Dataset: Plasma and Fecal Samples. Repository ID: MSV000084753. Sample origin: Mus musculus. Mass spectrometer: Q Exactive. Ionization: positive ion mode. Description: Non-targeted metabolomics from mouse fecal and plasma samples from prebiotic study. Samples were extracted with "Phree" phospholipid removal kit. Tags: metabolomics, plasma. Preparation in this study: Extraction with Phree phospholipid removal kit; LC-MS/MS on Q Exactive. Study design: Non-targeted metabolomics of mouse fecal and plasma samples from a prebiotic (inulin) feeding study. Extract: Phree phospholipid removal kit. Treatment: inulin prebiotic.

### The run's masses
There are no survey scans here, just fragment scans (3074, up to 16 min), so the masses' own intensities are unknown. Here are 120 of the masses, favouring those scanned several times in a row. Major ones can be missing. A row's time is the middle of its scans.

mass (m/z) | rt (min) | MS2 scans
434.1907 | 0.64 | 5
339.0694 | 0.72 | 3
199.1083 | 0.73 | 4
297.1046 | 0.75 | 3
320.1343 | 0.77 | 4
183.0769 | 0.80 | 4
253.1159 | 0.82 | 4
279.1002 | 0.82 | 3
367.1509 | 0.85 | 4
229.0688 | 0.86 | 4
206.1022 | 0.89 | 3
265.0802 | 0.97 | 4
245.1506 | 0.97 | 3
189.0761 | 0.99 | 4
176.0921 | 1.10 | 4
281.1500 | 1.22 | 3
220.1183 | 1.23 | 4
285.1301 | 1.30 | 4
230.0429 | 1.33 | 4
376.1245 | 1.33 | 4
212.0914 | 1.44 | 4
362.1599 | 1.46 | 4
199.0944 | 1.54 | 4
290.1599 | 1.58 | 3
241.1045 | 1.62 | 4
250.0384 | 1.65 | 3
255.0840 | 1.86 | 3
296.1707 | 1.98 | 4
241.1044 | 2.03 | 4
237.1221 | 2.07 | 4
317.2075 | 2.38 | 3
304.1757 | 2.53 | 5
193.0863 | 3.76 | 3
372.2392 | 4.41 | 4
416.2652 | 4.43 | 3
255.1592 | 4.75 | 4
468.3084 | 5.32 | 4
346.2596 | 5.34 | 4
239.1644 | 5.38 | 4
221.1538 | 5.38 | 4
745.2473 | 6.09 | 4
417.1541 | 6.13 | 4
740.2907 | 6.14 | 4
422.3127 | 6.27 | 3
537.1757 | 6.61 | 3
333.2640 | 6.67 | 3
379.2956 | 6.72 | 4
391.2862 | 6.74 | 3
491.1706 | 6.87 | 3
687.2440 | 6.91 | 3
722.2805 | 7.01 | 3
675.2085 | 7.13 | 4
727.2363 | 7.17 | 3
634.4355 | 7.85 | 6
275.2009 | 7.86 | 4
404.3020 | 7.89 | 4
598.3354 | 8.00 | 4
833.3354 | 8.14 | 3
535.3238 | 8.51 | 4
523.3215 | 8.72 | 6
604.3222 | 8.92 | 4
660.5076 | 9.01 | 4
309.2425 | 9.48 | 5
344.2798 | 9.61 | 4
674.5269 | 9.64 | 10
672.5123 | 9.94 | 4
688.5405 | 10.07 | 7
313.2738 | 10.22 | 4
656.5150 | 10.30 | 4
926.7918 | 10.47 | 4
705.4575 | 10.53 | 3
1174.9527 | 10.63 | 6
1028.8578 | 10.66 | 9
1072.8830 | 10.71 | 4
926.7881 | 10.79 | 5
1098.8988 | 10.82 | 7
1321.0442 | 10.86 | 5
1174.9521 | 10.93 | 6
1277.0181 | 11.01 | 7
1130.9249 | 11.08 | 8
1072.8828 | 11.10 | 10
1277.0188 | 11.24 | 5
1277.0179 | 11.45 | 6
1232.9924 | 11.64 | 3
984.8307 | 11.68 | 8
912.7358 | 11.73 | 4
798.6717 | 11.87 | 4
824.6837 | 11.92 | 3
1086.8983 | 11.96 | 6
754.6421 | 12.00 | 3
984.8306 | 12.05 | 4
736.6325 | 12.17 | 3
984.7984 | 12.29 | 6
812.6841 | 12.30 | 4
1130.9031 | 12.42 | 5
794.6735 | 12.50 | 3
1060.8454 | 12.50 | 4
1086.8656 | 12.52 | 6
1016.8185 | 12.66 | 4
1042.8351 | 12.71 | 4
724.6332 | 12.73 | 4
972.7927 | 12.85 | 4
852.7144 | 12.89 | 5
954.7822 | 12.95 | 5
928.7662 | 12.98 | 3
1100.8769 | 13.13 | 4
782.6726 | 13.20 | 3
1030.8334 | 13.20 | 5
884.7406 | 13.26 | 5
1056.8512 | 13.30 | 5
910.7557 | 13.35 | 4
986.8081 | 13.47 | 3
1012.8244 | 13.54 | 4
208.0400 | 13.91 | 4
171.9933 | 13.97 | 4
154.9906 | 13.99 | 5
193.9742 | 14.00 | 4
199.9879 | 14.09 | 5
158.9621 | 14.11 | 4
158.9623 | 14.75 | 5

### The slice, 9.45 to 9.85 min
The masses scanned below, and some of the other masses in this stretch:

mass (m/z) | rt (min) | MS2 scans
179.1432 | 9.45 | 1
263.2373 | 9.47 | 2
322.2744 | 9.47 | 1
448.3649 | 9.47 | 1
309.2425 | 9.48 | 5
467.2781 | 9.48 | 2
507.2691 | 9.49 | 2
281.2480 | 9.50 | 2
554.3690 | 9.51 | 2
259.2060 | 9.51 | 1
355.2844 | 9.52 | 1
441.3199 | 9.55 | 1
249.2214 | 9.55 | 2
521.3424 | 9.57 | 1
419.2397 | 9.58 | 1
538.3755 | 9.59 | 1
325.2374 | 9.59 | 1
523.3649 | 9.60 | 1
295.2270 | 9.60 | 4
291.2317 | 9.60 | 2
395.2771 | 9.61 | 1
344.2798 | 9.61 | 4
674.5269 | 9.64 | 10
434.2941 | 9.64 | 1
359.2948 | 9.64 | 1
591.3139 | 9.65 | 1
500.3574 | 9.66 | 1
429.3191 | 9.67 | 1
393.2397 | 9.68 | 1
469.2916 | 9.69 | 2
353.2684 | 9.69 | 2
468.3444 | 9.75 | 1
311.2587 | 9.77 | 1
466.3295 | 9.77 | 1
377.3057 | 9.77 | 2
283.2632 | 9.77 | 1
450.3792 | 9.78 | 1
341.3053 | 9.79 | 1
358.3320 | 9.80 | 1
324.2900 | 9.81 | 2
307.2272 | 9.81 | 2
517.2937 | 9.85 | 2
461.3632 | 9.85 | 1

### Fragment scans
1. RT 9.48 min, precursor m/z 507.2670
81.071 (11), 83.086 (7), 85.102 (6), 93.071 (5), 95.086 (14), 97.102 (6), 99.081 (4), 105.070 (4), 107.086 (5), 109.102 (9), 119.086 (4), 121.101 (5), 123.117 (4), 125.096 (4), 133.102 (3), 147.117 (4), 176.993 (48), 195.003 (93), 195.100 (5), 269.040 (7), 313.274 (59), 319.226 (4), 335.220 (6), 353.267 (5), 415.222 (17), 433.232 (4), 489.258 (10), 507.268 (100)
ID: Lipid LPG 16:0 (C22H45O9P, [M+Na]+); chains and positions are not fixed.
Peak formulas, by exact mass: 81.071 = C6H9+; 83.086 = C6H11+; 85.102 = C6H13+; 93.071 = C7H9+; 95.086 = C7H11+; 97.102 = C7H13+; 99.081 = C6H11O+; 105.070 = C8H9+; 107.086 = C8H11+; 109.102 = C8H13+; 119.086 = C9H11+; 121.101 = C9H13+; 123.117 = C9H15+; 125.096 = C8H13O+; 176.993 = C3H7NaO5P+; 195.003 = C3H9NaO6P+; 195.100 = C9H16NaO3+; 313.274 = C19H37O3+; 353.267 = C19H38NaO4+; 415.222 = C19H37NaO6P+ loss of C3H8O3; 507.268 = precursor

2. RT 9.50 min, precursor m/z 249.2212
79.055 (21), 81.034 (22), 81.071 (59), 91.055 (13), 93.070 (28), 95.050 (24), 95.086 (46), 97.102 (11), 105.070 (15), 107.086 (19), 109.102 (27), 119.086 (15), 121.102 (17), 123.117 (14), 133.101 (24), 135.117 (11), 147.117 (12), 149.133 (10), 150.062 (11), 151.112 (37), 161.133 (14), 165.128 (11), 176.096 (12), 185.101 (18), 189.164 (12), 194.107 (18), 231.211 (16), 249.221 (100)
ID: Ion formula C17H29O+; adduct and structure open.
Peak formulas, by exact mass: 79.055 = C6H7+; 81.034 = C5H5O+; 81.071 = C6H9+; 91.055 = C7H7+; 93.070 = C7H9+; 95.050 = C6H7O+; 95.086 = C7H11+; 97.102 = C7H13+; 105.070 = C8H9+; 107.086 = C8H11+; 109.102 = C8H13+; 119.086 = C9H11+; 121.102 = C9H13+; 123.117 = C9H15+; 133.101 = C10H13+; 135.117 = C10H15+; 147.117 = C11H15+; 149.133 = C11H17+; 151.112 = C10H15O+ loss of C7H14; 161.133 = C12H17+ loss of C5H12O; 165.128 = C11H17O+ loss of C6H12; 189.164 = C14H21+ loss of C3H8O; 231.211 = C17H27+ loss of H2O; 249.221 = precursor

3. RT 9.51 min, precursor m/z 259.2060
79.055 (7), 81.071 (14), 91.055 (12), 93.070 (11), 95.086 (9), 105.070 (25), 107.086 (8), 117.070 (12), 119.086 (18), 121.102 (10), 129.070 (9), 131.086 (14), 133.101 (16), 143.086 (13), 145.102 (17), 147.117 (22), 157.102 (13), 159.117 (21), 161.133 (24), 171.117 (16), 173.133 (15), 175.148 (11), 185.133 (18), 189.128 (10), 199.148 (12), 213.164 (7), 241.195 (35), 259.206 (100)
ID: Ion formula C18H27O+; adduct and structure open. Likely class: Fatty Acyls.
Peak formulas, by exact mass: 79.055 = C6H7+; 81.071 = C6H9+; 91.055 = C7H7+; 93.070 = C7H9+; 95.086 = C7H11+; 105.070 = C8H9+; 107.086 = C8H11+; 117.070 = C9H9+; 119.086 = C9H11+; 121.102 = C9H13+; 129.070 = C10H9+; 131.086 = C10H11+; 133.101 = C10H13+; 143.086 = C11H11+; 145.102 = C11H13+; 147.117 = C11H15+; 157.102 = C12H13+; 159.117 = C12H15+; 161.133 = C12H17+ loss of C6H10O; 171.117 = C13H15+ loss of C5H12O; 173.133 = C13H17+ loss of C5H10O; 175.148 = C13H19+ loss of C5H8O; 185.133 = C14H17+ loss of C4H10O; 189.128 = C13H17O+ loss of C5H10; 199.148 = C15H19+ loss of C3H8O; 213.164 = C16H21+ loss of C2H6O; 241.195 = C18H25+ loss of H2O; 259.206 = precursor

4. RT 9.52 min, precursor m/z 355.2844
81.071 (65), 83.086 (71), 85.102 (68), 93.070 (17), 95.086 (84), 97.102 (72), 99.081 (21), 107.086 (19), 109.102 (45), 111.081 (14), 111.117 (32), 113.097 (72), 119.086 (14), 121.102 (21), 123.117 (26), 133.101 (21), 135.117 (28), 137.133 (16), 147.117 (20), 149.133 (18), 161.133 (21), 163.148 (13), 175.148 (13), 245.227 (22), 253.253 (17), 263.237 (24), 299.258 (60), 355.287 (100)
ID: Best ion formula, uncertain: C21H39O4+. This scan alone may not settle the call.
Peak formulas, by exact mass: 81.071 = C6H9+; 83.086 = C6H11+; 85.102 = C6H13+; 93.070 = C7H9+; 95.086 = C7H11+; 97.102 = C7H13+; 99.081 = C6H11O+; 107.086 = C8H11+; 109.102 = C8H13+; 111.081 = C7H11O+; 111.117 = C8H15+; 113.097 = C7H13O+; 119.086 = C9H11+; 121.102 = C9H13+; 123.117 = C9H15+; 133.101 = C10H13+; 135.117 = C10H15+; 137.133 = C10H17+; 147.117 = C11H15+; 149.133 = C11H17+; 161.133 = C12H17+; 163.148 = C12H19+; 175.148 = C13H19+; 245.227 = C18H29+; 253.253 = C17H33O+; 263.237 = C18H31O+ loss of C3H8O3; 299.258 = C18H35O3+ loss of C3H4O; 355.287 = precursor

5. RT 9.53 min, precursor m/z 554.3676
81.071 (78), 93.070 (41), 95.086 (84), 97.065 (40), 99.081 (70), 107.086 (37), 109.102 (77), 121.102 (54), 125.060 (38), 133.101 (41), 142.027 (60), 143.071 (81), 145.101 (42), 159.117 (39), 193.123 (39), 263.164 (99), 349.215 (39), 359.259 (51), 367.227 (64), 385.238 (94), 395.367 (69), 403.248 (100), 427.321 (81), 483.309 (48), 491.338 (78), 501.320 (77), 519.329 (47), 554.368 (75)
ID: Best ion formula, uncertain: C30H52NO8+. This scan alone may not settle the call.
Peak formulas, by exact mass: 81.071 = C6H9+; 93.070 = C7H9+; 95.086 = C7H11+; 97.065 = C6H9O+; 99.081 = C6H11O+; 107.086 = C8H11+; 109.102 = C8H13+; 121.102 = C9H13+; 125.060 = C7H9O2+; 133.101 = C10H13+; 142.027 = C6H6O4+•; 143.071 = C7H11O3+; 145.101 = C11H13+; 159.117 = C12H15+; 193.123 = C12H17O2+; 263.164 = C16H23O3+; 359.259 = C23H35O3+; 395.367 = C29H47+; 427.321 = C28H43O3+; 491.338 = C29H47O6+ loss of CH5NO2; 501.320 = C30H45O6+ loss of 2 H2O + NH3; 554.368 = precursor

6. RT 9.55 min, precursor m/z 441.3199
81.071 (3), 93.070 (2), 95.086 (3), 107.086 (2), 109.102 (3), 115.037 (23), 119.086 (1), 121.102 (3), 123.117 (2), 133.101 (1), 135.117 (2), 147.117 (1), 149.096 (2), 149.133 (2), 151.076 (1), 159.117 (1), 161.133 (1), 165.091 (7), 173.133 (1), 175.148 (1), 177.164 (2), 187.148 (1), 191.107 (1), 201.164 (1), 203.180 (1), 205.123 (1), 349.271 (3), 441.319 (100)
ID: Best ion formula, uncertain: C23H46NaO6+.
Peak formulas, by exact mass: 81.071 = C6H9+; 93.070 = C7H9+; 95.086 = C7H11+; 107.086 = C8H11+; 109.102 = C8H13+; 115.037 = C3H8NaO3+; 119.086 = C9H11+; 121.102 = C9H13+; 123.117 = C9H15+; 133.101 = C10H13+; 135.117 = C10H15+; 147.117 = C11H15+; 149.096 = C10H13O+; 149.133 = C11H17+; 151.076 = C9H11O2+; 159.117 = C12H15+; 161.133 = C12H17+; 165.091 = C10H13O2+; 173.133 = C13H17+; 175.148 = C13H19+; 177.164 = C13H21+; 187.148 = C14H19+; 191.107 = C12H15O2+; 201.164 = C15H21+; 203.180 = C15H23+; 205.123 = C13H17O2+; 349.271 = C20H38NaO3+ loss of C3H8O3; 441.319 = precursor

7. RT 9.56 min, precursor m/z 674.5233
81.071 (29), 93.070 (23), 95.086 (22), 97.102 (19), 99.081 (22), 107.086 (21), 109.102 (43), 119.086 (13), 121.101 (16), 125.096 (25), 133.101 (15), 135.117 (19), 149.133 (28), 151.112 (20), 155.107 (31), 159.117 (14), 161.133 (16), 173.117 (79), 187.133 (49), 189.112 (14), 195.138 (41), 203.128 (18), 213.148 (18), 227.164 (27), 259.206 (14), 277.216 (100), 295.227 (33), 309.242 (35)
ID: Fragments with one fitting formula: 161.133 C12H17+, 159.117 C12H15+, 149.133 C11H17+, 135.117 C10H15+, 133.101 C10H13+, 125.096 C8H13O+, 121.101 C9H13+, 119.086 C9H11+, 109.102 C8H13+, 107.086 C8H11+, 99.081 C6H11O+, 97.102 C7H13+, 95.086 C7H11+, 93.070 C7H9+, 81.071 C6H9+. Tentative formulas, best first: C37H72NO9+, score 0.17. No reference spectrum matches.

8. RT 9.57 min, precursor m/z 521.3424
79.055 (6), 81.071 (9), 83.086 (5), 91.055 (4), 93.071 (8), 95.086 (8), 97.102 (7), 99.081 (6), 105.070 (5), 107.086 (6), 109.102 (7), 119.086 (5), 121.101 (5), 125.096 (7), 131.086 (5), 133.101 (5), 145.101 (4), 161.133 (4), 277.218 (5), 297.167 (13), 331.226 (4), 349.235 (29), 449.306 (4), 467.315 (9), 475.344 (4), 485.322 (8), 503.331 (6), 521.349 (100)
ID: Best ion formula, uncertain: C28H50NaO7+.
Peak formulas, by exact mass: 79.055 = C6H7+; 81.071 = C6H9+; 83.086 = C6H11+; 91.055 = C7H7+; 93.071 = C7H9+; 95.086 = C7H11+; 97.102 = C7H13+; 99.081 = C6H11O+; 105.070 = C8H9+; 107.086 = C8H11+; 109.102 = C8H13+; 119.086 = C9H11+; 121.101 = C9H13+; 125.096 = C8H13O+; 131.086 = C10H11+; 133.101 = C10H13+; 145.101 = C11H13+; 161.133 = C12H17+; 277.218 = C18H29O2+; 297.167 = C14H26NaO5+; 331.226 = C19H32NaO3+; 349.235 = C19H34NaO4+; 521.349 = precursor

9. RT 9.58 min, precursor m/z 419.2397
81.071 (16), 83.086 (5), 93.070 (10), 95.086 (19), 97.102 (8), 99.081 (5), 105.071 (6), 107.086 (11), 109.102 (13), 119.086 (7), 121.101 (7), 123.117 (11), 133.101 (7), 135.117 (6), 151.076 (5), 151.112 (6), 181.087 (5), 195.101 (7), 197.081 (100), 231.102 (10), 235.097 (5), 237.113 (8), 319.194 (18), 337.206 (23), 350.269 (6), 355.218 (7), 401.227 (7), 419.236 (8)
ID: Fragments with one fitting formula: 151.112 C10H15O+, 135.117 C10H15+, 133.101 C10H13+, 123.117 C9H15+, 121.101 C9H13+, 119.086 C9H11+, 109.102 C8H13+, 107.086 C8H11+, 105.071 C8H9+, 99.081 C6H11O+, 97.102 C7H13+, 95.086 C7H11+, 93.070 C7H9+, 83.086 C6H11+, 81.071 C6H9+. No confident formula. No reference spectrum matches.

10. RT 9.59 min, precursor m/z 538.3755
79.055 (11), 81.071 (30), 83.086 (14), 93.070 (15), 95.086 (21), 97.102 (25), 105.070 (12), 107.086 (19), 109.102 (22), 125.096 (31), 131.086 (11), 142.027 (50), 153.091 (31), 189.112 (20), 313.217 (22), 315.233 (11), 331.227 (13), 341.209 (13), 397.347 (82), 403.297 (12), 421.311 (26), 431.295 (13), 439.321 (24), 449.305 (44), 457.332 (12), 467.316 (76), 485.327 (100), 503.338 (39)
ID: Likely formula C30H48O7 ([M+NH4]+, ion C30H52NO7+).
Peak formulas, by exact mass: 79.055 = C6H7+; 81.071 = C6H9+; 83.086 = C6H11+; 93.070 = C7H9+; 95.086 = C7H11+; 97.102 = C7H13+; 105.070 = C8H9+; 107.086 = C8H11+; 109.102 = C8H13+; 125.096 = C8H13O+; 131.086 = C10H11+; 142.027 = C6H6O4+•; 153.091 = C9H13O2+; 315.233 = C21H31O2+; 331.227 = C21H31O3+; 397.347 = C28H45O+; 421.311 = C29H41O2+; 439.321 = C29H43O3+; 449.305 = C30H41O3+; 457.332 = C29H45O4+; 467.316 = C30H43O4+; 485.327 = C30H45O5+ loss of 2 H2O + NH3; 503.338 = C30H47O6+ loss of H2O + NH3

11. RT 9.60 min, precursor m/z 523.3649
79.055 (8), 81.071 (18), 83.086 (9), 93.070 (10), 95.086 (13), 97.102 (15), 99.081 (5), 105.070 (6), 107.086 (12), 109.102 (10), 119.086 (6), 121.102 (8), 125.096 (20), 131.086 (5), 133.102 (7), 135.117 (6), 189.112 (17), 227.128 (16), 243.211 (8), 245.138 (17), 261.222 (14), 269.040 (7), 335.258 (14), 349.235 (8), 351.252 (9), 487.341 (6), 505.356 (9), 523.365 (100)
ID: Best ion formula, uncertain: C30H51O7+.
Peak formulas, by exact mass: 79.055 = C6H7+; 81.071 = C6H9+; 83.086 = C6H11+; 93.070 = C7H9+; 95.086 = C7H11+; 97.102 = C7H13+; 99.081 = C6H11O+; 105.070 = C8H9+; 107.086 = C8H11+; 109.102 = C8H13+; 119.086 = C9H11+; 121.102 = C9H13+; 125.096 = C8H13O+; 131.086 = C10H11+; 133.102 = C10H13+; 135.117 = C10H15+; 189.112 = C9H17O4+; 227.128 = C12H19O4+; 243.211 = C18H27+; 245.138 = C12H21O5+; 261.222 = C18H29O+; 335.258 = C21H35O3+; 487.341 = C30H47O5+ loss of 2 H2O; 505.356 = C30H49O6+ loss of H2O; 523.365 = precursor

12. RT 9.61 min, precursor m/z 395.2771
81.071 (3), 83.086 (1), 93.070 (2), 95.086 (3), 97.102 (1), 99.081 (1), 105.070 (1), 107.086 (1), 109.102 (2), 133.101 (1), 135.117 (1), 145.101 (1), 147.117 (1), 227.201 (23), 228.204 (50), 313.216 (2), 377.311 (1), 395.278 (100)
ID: Ion formula C21H40NaO5+; adduct and structure open. Another ion of the same compound would help confirm this.

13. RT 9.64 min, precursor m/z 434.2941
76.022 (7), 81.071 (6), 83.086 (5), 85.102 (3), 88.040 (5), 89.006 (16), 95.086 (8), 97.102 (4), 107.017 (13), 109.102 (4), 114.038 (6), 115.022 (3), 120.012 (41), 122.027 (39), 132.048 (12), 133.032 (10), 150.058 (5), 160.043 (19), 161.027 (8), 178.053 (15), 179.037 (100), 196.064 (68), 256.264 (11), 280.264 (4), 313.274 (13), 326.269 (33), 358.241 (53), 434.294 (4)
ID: Tentatively CCCCCCCCCCCCCCCC(=O)NC(CSCC(O)CO)C(=O)O or a related isomer (C22H43NO5S, [M+H]+). Likely class: Carboxylic acids and derivatives.
Peak formulas, by exact mass: 76.022 = C2H6NS+; 81.071 = C6H9+; 83.086 = C6H11+; 88.040 = C3H6NO2+; 89.006 = C3H5OS+; 95.086 = C7H11+; 107.017 = C3H7O2S+; 114.038 = C5H8NS+; 120.012 = C3H6NO2S+; 122.027 = C3H8NO2S+; 132.048 = C5H10NOS+; 133.032 = C5H9O2S+; 150.058 = C5H12NO2S+; 160.043 = C6H10NO2S+; 161.027 = C6H9O3S+; 178.053 = C6H12NO3S+; 179.037 = C6H11O4S+; 196.064 = C6H14NO4S+; 256.264 = C16H34NO+; 280.264 = C18H34NO+; 313.274 = C19H37O3+; 326.269 = C19H36NO3+; 358.241 = C19H36NO3S+ loss of C3H8O2; 434.294 = precursor

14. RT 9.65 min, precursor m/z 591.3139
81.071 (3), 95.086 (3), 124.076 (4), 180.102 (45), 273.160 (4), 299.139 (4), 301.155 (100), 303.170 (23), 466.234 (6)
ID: Best ion formula, uncertain: C28H43N6O8+. This spectrum alone may not be enough to confirm it.
Peak formulas, by exact mass: 124.076 = C7H10NO+; 180.102 = C10H14NO2+; 273.160 = C16H21N2O2+; 301.155 = C17H21N2O3+; 303.170 = C17H23N2O3+; 466.234 = C26H32N3O5+

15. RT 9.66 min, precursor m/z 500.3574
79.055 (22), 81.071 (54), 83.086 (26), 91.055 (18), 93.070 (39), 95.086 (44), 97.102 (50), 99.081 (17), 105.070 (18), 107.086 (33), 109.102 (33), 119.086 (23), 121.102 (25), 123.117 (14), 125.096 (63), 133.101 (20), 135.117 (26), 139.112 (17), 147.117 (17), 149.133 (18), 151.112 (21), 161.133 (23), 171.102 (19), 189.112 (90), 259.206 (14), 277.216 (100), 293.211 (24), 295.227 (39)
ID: Likely formula C27H46O7 ([M+NH4]+, ion C27H50NO7+).
Peak formulas, by exact mass: 79.055 = C6H7+; 81.071 = C6H9+; 83.086 = C6H11+; 91.055 = C7H7+; 93.070 = C7H9+; 95.086 = C7H11+; 97.102 = C7H13+; 99.081 = C6H11O+; 105.070 = C8H9+; 107.086 = C8H11+; 109.102 = C8H13+; 119.086 = C9H11+; 121.102 = C9H13+; 123.117 = C9H15+; 125.096 = C8H13O+; 133.101 = C10H13+; 135.117 = C10H15+; 139.112 = C9H15O+; 147.117 = C11H15+; 149.133 = C11H17+; 151.112 = C10H15O+; 161.133 = C12H17+; 171.102 = C9H15O3+; 189.112 = C9H17O4+; 259.206 = C18H27O+; 277.216 = C18H29O2+; 293.211 = C18H29O3+; 295.227 = C18H31O3+

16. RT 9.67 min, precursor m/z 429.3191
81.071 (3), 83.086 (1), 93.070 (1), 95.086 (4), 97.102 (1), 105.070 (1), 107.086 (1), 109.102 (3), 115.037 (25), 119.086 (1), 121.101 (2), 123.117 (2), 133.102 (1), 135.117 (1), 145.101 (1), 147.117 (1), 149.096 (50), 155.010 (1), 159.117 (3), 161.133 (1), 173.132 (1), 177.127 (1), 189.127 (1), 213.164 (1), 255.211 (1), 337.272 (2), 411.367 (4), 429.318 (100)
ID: Likely formula C22H46O6 ([M+Na]+, ion C22H46NaO6+).
Peak formulas, by exact mass: 81.071 = C6H9+; 95.086 = C7H11+; 109.102 = C8H13+; 115.037 = C3H8NaO3+; 149.096 = C10H13O+; 159.117 = C12H15+; 429.318 = precursor

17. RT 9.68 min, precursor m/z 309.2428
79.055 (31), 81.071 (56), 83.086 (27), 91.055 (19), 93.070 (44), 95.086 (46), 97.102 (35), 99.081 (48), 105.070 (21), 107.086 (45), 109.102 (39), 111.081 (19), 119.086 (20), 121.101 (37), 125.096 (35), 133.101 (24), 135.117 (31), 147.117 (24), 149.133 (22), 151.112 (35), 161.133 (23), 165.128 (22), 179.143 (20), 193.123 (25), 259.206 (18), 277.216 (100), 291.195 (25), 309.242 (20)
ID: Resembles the [M+H]+ spectrum of FA 18:3;O (m/z 295.2268); the precursor differs by +CH2. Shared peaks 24, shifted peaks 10. Ion C19H33O3+, neutral C19H32O3. Treat the relationship as a lead only.
Peak formulas, by exact mass: 79.055 = C6H7+; 81.071 = C6H9+; 83.086 = C6H11+; 91.055 = C7H7+; 93.070 = C7H9+; 95.086 = C7H11+; 97.102 = C7H13+; 99.081 = C6H11O+; 105.070 = C8H9+; 107.086 = C8H11+; 109.102 = C8H13+; 111.081 = C7H11O+; 119.086 = C9H11+; 121.101 = C9H13+; 125.096 = C8H13O+; 133.101 = C10H13+; 135.117 = C10H15+; 147.117 = C11H15+; 149.133 = C11H17+; 151.112 = C10H15O+; 161.133 = C12H17+; 165.128 = C11H17O+; 179.143 = C12H19O+; 277.216 = C18H29O2+ loss of CH4O; 309.242 = precursor

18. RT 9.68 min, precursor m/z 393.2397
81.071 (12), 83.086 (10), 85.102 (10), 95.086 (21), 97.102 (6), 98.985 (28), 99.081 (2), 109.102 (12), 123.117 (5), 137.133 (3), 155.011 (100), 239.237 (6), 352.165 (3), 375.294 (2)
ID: Ion formula C19H38O6P+; adduct and structure open. Likely class: Glycerophospholipids.
Peak formulas, by exact mass: 81.071 = C6H9+; 83.086 = C6H11+; 85.102 = C6H13+; 95.086 = C7H11+; 97.102 = C7H13+; 98.985 = H4O4P+; 109.102 = C8H13+; 123.117 = C9H15+; 155.011 = C3H8O5P+; 239.237 = C16H31O+

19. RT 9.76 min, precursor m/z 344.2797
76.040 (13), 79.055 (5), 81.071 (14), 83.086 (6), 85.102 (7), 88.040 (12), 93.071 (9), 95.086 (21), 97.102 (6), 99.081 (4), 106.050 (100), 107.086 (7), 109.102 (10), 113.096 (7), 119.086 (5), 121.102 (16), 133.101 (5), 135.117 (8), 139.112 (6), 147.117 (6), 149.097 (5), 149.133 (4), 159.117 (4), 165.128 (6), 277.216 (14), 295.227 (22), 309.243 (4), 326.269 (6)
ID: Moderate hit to Ser-C16:0, C(CCCCCCCC)CCCCCCC(=O)NC(CO)C(=O)O; C19H37NO4 as [M+H]+. The formula is firmer than the structure. Chain, branch and double-bond positions are not determined.
Peak formulas, by exact mass: 79.055 = C6H7+; 81.071 = C6H9+; 83.086 = C6H11+; 85.102 = C6H13+; 88.040 = C3H6NO2+; 93.071 = C7H9+; 95.086 = C7H11+; 97.102 = C7H13+; 106.050 = C3H8NO3+; 107.086 = C8H11+; 109.102 = C8H13+; 119.086 = C9H11+; 121.102 = C9H13+; 133.101 = C10H13+; 135.117 = C10H15+; 147.117 = C11H15+; 277.216 = C18H29O2+; 295.227 = C18H31O3+; 309.243 = C19H33O3+ loss of H2O + NH3; 326.269 = C19H36NO3+ loss of H2O

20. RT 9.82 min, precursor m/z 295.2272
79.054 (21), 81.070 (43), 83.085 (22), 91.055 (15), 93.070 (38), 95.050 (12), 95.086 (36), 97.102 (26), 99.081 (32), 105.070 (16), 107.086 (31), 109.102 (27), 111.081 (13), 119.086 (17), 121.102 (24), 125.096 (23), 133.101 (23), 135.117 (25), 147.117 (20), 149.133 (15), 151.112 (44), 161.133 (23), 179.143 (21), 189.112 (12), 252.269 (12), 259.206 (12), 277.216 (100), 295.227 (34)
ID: Ion formula C18H31O3+; adduct and structure open. Likely class: Fatty Acyls.
Peak formulas, by exact mass: 79.054 = C6H7+; 81.070 = C6H9+; 83.085 = C6H11+; 91.055 = C7H7+; 93.070 = C7H9+; 95.050 = C6H7O+; 95.086 = C7H11+; 97.102 = C7H13+; 99.081 = C6H11O+; 105.070 = C8H9+; 107.086 = C8H11+; 109.102 = C8H13+; 111.081 = C7H11O+; 119.086 = C9H11+; 121.102 = C9H13+; 125.096 = C8H13O+; 133.101 = C10H13+; 135.117 = C10H15+; 147.117 = C11H15+; 149.133 = C11H17+; 151.112 = C10H15O+; 161.133 = C12H17+; 179.143 = C12H19O+; 259.206 = C18H27O+ loss of 2 H2O; 277.216 = C18H29O2+ loss of H2O; 295.227 = precursor

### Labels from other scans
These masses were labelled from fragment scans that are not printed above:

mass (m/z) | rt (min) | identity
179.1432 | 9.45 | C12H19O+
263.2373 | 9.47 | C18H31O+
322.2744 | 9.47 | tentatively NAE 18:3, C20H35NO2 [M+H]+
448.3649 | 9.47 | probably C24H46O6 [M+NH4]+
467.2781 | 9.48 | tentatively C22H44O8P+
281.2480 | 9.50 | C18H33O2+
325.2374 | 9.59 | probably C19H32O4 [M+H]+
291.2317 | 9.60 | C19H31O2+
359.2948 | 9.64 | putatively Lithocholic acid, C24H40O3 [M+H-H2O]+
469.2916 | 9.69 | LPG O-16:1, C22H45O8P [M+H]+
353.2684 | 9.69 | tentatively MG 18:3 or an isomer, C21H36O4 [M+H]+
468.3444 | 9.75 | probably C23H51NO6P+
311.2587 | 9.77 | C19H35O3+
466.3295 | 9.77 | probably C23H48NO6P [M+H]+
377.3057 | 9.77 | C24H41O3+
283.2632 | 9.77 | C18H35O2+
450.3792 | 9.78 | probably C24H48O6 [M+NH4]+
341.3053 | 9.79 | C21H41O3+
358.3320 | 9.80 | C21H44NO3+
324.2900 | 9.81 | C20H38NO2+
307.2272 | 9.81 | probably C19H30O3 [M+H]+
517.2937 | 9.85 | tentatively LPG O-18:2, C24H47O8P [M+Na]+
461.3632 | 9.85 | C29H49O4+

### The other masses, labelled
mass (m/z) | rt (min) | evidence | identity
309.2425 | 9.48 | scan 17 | probably C19H32O3 [M+H]+
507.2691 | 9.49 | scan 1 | LPG 16:0, C22H45O9P [M+Na]+
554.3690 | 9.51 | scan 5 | tentatively C30H52NO8+
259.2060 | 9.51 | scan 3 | C18H27O+
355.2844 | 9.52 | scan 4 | tentatively C21H39O4+
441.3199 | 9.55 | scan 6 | tentatively C23H46NaO6+
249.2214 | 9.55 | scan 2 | C17H29O+
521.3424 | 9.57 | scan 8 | tentatively C28H50NaO7+
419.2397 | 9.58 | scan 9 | unknown
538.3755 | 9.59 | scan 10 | probably C30H48O7 [M+NH4]+
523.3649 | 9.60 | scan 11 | tentatively C30H51O7+
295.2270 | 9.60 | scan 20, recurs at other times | C18H31O3+ (perhaps background, or a peak's tail)
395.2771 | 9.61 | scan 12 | probably C21H40NaO5+
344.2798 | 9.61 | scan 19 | tentatively Ser-C16:0 or an isomer, C19H37NO4 [M+H]+
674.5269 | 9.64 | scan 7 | unknown
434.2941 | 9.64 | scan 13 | tentatively CCCCCCCCCCCCCCCC(=O)NC(CSCC(O)CO)C(=O)O or an isomer, C22H43NO5S [M+H]+
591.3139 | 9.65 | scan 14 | tentatively C28H43N6O8+
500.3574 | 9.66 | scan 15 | probably C27H46O7 [M+NH4]+
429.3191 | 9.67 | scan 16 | probably C22H46O6 [M+Na]+
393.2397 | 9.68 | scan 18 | C19H38O6P+